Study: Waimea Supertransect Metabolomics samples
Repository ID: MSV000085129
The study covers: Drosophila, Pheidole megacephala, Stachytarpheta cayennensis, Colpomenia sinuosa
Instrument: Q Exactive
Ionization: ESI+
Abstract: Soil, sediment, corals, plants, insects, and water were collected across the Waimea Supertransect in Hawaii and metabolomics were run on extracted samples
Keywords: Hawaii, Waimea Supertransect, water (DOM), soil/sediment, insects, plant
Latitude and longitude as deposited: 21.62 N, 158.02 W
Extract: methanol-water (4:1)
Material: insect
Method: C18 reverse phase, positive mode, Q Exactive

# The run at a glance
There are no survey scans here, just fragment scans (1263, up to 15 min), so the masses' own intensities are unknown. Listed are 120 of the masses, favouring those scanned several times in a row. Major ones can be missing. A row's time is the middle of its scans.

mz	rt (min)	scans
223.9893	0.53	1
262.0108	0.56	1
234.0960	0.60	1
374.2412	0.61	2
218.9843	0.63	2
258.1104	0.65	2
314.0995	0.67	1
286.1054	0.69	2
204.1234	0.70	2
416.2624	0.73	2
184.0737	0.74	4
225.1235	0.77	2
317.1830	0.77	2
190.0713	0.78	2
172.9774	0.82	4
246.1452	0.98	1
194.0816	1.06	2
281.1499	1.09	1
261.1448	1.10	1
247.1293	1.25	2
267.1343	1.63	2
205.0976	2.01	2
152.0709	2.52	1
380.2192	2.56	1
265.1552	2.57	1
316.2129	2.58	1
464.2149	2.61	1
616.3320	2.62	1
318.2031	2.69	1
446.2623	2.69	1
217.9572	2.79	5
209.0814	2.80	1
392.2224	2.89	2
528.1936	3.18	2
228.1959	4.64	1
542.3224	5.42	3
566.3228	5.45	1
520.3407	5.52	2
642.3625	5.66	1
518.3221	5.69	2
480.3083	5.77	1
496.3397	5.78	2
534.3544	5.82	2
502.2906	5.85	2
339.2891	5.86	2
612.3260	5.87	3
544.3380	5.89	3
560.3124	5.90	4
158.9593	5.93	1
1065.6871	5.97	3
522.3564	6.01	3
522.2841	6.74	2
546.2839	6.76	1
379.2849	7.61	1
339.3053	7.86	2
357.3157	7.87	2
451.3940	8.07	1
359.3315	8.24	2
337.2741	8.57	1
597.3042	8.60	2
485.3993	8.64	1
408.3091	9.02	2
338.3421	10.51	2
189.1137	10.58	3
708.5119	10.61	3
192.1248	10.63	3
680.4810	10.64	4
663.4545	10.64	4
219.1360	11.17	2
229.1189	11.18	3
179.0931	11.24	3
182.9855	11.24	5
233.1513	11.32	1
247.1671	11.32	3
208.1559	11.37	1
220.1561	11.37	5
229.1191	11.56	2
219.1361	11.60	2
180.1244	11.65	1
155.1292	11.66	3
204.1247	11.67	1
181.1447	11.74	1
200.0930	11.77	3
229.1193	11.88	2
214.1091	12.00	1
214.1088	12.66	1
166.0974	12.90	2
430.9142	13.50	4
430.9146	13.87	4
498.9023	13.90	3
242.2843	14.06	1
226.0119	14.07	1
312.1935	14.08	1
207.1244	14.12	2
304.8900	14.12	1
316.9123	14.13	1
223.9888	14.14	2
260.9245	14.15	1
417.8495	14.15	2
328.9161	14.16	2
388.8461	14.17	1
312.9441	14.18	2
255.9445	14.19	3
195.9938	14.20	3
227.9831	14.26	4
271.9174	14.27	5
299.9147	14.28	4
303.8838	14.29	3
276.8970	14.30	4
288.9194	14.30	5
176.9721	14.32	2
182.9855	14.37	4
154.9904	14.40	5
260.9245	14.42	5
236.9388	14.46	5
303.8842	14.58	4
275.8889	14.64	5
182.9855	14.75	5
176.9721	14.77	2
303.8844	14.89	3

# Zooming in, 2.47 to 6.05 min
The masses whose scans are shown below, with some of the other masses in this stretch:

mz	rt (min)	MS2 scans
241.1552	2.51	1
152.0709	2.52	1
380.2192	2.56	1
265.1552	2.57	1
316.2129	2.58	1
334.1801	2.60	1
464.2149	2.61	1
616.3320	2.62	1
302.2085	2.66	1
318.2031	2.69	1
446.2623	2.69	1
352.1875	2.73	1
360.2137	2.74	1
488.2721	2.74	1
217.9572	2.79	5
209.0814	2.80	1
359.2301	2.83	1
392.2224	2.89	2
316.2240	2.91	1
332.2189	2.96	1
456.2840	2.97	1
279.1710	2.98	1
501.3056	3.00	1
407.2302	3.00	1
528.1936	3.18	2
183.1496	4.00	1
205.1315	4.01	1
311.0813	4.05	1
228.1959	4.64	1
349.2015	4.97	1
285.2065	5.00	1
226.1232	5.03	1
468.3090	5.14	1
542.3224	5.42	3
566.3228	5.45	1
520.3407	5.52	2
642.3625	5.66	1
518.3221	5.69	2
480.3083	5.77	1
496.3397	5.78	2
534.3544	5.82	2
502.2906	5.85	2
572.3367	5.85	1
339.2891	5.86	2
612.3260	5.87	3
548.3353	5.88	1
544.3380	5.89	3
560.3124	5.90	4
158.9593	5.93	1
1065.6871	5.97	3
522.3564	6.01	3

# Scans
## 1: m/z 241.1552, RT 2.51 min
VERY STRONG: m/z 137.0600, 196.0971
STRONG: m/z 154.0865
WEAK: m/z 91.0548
C12H21N2O3+; most likely C12H17NO3 as [M+NH4]+. No structure assigned. Estimated probability 0.87. Likely class: Phenols.
Possible structures for C12H17NO3 [M+NH4]+ (probability): N-[2-(3,4-dihydroxyphenyl)ethyl]butanamide, CCCC(=O)NCCc1ccc(O)c(O)c1 (in silico), p=0.21 | other, p=0.79

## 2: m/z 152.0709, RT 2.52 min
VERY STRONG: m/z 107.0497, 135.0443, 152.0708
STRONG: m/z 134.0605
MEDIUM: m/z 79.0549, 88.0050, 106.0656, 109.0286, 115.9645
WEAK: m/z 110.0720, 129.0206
The ion is C8H10NO2+. Estimated probability 1.00. Likely class: Phenols.

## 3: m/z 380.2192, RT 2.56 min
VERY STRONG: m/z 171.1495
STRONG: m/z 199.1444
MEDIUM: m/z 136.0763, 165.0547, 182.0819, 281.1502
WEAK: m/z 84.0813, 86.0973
Tentatively Val-Val-Tyr, CC(C)C(N)C(=O)NC(C(=O)NC(Cc1ccc(O)cc1)C(=O)O)C(C)C or a related isomer (C19H29N3O5, [M+H]+). Estimated probability 0.68. Likely class: Polypeptides.

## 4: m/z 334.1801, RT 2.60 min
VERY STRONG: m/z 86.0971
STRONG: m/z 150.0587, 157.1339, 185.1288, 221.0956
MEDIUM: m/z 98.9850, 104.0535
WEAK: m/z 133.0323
C14H28N3O4S+; most likely C14H27N3O4S as [M+H]+. No structure assigned. Estimated probability 1.00. Likely class: Polypeptides.
Possible structures for C14H27N3O4S [M+H]+ (probability): Ile-Ala-Met, CCC(C)C(N)C(=O)NC(C)C(=O)NC(CCSC)C(=O)O, p=0.50 | other, p=0.50

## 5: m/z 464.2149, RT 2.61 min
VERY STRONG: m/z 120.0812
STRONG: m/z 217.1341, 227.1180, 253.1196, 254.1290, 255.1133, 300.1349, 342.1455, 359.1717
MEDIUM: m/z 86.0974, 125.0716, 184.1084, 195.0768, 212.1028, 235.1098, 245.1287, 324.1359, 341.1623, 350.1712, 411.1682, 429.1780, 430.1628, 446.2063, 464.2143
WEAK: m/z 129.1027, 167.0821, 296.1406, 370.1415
C21H30N5O7+; most likely C21H29N5O7 as [M+H]+. No structure assigned. Estimated probability 0.99. Likely class: Polypeptides.
Possible structures for C21H29N5O7 [M+H]+ (probability): NC(=O)CC(N)C(=O)N1CCCC1C(=O)NC(Cc1ccccc1)C(=O)NC(CO)C(=O)O (in silico), p=0.24 | other, p=0.76

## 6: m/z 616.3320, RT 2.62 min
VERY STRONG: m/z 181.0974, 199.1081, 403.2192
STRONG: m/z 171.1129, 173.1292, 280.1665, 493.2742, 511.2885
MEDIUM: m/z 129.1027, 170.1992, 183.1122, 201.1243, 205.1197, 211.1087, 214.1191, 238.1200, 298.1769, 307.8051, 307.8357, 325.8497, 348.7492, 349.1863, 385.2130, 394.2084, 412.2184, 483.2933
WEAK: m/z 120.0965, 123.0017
Fragments with one fitting formula: 173.1292 C8H17N2O2+, 129.1027 C6H13N2O+.

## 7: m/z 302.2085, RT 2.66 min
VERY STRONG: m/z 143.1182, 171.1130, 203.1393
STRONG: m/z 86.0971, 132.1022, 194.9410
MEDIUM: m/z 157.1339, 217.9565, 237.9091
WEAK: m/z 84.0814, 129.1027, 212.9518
C14H28N3O4+; most likely C14H27N3O4 as [M+H]+. No structure assigned. Estimated probability 0.98. Likely class: Polypeptides.
Possible structures for C14H27N3O4 [M+H]+ (probability): Val-Ala-Ile, CCC(C)C(NC(=O)C(C)NC(=O)C(N)C(C)C)C(=O)O, p=0.12 | Val-Ala-Leu, CC(C)CC(NC(=O)C(C)NC(=O)C(N)C(C)C)C(=O)O, p=0.09 | other, p=0.79

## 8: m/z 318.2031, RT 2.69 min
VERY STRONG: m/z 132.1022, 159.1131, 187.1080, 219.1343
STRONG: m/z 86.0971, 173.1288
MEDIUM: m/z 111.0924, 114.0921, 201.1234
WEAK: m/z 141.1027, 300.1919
C14H28N3O5+; most likely C14H27N3O5 as [M+H]+. No structure assigned. Estimated probability 1.00.

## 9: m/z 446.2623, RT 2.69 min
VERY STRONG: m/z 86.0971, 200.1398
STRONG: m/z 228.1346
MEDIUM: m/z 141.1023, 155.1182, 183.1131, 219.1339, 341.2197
C19H36N5O7+; most likely C19H35N5O7 as [M+H]+. No structure assigned. Estimated probability 0.99. Likely class: Polypeptides.
Possible structures for C19H35N5O7 [M+H]+ (probability): Asn-Leu-Leu-Ser, CC(C)CC(NC(=O)C(N)CC(N)=O)C(=O)NC(CC(C)C)C(=O)NC(CO)C(=O)O, p=0.15 | other, p=0.85

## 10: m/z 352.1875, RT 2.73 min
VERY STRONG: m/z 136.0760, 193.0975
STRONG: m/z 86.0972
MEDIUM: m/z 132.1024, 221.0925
C17H26N3O5+; most likely C17H25N3O5 as [M+H]+. No structure assigned. Estimated probability 0.94.
Possible structures for C17H25N3O5 [M+H]+ (probability): Gly-Tyr-Ile, CCC(C)C(NC(=O)C(Cc1ccc(O)cc1)NC(=O)CN)C(=O)O, p=0.11 | Gly-Tyr-Leu, CC(C)CC(NC(=O)C(Cc1ccc(O)cc1)NC(=O)CN)C(=O)O, p=0.10 | other, p=0.79

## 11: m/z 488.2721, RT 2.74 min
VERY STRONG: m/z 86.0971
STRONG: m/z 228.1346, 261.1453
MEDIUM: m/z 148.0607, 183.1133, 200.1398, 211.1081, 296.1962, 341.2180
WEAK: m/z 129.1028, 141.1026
C21H38N5O8+; most likely C21H37N5O8 as [M+H]+. No structure assigned. Estimated probability 0.97.

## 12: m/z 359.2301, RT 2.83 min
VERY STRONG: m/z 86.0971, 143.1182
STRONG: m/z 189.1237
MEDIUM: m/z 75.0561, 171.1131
C16H31N4O5+; most likely C16H30N4O5 as [M+H]+. No structure assigned. Estimated probability 0.96. Likely class: Polypeptides.

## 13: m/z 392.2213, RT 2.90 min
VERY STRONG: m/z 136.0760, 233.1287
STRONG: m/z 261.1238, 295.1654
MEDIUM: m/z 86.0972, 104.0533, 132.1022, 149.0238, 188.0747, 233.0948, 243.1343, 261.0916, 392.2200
Fragments with one fitting formula: 136.0760 C8H10NO+, 132.1022 C6H14NO2+, 86.0972 C5H12N+.

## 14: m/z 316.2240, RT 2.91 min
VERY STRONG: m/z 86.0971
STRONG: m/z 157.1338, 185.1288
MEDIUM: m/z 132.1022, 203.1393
C15H30N3O4+; most likely C15H29N3O4 as [M+H]+. No structure assigned. Estimated probability 1.00.
Possible structures for C15H29N3O4 [M+H]+ (probability): Leu-Ala-Leu, CC(C)CC(N)C(=O)NC(C)C(=O)NC(CC(C)C)C(=O)O, p=0.13 | other, p=0.87

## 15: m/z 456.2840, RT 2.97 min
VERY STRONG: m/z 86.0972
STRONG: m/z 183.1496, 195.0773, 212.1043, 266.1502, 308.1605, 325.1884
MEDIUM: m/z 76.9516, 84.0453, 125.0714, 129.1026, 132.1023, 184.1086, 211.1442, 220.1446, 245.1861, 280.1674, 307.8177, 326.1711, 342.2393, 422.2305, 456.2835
Fragments with one fitting formula: 132.1023 C6H14NO2+, 129.1026 C6H13N2O+, 125.0714 C6H9N2O+, 86.0972 C5H12N+.

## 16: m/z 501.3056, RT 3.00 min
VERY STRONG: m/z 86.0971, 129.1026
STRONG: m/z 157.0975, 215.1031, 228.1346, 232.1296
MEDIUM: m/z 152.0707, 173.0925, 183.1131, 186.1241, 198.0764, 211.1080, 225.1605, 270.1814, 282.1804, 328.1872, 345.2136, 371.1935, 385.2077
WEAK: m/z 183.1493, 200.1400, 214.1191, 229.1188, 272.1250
Fragments with one fitting formula: 173.0925 C7H13N2O3+, 157.0975 C7H13N2O2+, 129.1026 C6H13N2O+, 86.0971 C5H12N+.

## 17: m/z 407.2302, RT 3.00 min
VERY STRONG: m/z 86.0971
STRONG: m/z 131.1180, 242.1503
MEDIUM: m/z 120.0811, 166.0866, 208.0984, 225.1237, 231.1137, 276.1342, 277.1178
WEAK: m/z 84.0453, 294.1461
Tentatively Leu-Gln-Phe, CC(C)CC(N)C(=O)NC(CCC(N)=O)C(=O)NC(Cc1ccccc1)C(=O)O or a related isomer (C20H30N4O5, [M+H]+). Estimated probability 0.52. Likely class: Polypeptides.

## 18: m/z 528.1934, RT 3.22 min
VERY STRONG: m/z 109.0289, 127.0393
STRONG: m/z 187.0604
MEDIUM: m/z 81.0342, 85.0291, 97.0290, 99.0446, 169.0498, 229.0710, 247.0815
C20H34NO15+; most likely C20H30O15 as [M+NH4]+. No structure assigned. Estimated probability 0.99. Likely class: Carboxylic acids and derivatives.

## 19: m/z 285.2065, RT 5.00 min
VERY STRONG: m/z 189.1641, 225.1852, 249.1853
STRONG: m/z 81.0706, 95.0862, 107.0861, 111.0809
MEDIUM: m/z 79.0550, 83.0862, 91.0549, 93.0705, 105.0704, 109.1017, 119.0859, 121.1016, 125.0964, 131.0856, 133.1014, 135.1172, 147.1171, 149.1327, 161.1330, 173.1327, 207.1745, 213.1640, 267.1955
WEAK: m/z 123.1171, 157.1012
The ion is C16H29O4+. Estimated probability 1.00.

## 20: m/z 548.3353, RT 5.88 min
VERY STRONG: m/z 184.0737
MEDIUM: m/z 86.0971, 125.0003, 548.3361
The ion is C27H51NO8P+. Estimated probability 0.94.

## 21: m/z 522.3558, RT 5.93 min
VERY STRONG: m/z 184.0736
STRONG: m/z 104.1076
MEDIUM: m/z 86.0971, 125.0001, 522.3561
LPC 18:1, C26H52NO7P, [M+H]+; lysophosphatidylcholine by its class-specific fragments.

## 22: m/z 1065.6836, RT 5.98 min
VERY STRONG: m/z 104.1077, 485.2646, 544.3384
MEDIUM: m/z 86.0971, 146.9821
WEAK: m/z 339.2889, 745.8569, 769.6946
Appears at about the same time as scan 21, and the two masses fit one molecule, C26H52NO7P, as [M+H]+ there and [2M+Na]+ here. So this ion is probably C52H104N2NaO14P2+.

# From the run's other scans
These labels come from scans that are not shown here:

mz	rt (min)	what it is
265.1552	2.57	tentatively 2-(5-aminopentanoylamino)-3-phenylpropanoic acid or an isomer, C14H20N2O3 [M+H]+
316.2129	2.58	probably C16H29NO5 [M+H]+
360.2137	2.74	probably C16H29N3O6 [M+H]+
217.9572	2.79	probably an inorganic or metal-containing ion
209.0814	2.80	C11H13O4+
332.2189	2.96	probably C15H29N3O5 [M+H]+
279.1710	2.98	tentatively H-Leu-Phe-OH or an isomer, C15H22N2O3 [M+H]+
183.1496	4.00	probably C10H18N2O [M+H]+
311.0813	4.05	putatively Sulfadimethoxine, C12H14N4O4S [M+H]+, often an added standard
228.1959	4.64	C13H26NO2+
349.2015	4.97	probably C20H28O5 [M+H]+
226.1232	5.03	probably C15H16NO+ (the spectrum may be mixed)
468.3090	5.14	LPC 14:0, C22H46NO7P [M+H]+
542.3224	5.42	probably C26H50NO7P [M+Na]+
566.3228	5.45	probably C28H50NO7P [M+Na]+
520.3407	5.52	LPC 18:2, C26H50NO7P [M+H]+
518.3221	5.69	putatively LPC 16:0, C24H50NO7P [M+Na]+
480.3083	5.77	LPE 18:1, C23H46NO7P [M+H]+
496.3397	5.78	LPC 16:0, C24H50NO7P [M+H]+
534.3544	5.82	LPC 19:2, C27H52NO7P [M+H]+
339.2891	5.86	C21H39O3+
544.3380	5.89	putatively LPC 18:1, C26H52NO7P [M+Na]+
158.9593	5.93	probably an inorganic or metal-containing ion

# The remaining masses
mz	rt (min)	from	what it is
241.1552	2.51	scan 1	probably C12H17NO3 [M+NH4]+
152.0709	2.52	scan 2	C8H10NO2+
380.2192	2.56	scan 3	tentatively Val-Val-Tyr or an isomer, C19H29N3O5 [M+H]+
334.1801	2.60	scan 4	probably C14H27N3O4S [M+H]+
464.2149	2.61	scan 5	probably C21H29N5O7 [M+H]+
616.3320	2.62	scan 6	not assigned
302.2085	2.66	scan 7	probably C14H27N3O4 [M+H]+
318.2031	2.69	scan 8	probably C14H27N3O5 [M+H]+
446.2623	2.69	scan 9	probably C19H35N5O7 [M+H]+
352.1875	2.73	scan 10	probably C17H25N3O5 [M+H]+
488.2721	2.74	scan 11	probably C21H37N5O8 [M+H]+
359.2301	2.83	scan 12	probably C16H30N4O5 [M+H]+
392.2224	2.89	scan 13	not assigned
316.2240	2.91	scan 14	probably C15H29N3O4 [M+H]+
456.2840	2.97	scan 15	not assigned
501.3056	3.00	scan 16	not assigned
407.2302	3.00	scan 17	tentatively Leu-Gln-Phe or an isomer, C20H30N4O5 [M+H]+
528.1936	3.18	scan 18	probably C20H30O15 [M+NH4]+
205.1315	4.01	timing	probably [M+Na]+ of the molecule that gives 183.1496 (C10H18N2O)
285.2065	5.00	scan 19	C16H29O4+
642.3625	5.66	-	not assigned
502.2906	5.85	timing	probably [M+Na]+ of the molecule that gives 480.3083 (LPE 18:1)
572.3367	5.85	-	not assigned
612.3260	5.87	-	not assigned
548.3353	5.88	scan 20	C27H51NO8P+
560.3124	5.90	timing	probably [M+K]+ of the molecule that gives 544.3380 (putatively LPC 18:1)
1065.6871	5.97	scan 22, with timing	probably [2M+Na]+ of the molecule that gives 522.3564 (LPC 18:1)
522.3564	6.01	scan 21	LPC 18:1, C26H52NO7P [M+H]+

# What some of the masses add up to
- At 4.00 min, 2 masses probably come from one molecule, C10H18N2O: 183.1496 [M+H]+ and 205.1315 [M+Na]+.
- At 5.77 min, 2 masses probably come from one molecule, LPE 18:1 (C23H46NO7P): 480.3083 [M+H]+ and 502.2906 [M+Na]+.
- At 5.89 min, 2 masses probably come from one molecule, putatively LPC 18:1 (C26H52NO7P): 544.3380 [M+Na]+ and 560.3124 [M+K]+.
- At 6.01 min, 2 masses probably come from one molecule, LPC 18:1 (C26H52NO7P): 522.3564 [M+H]+ and 1065.6871 [2M+Na]+.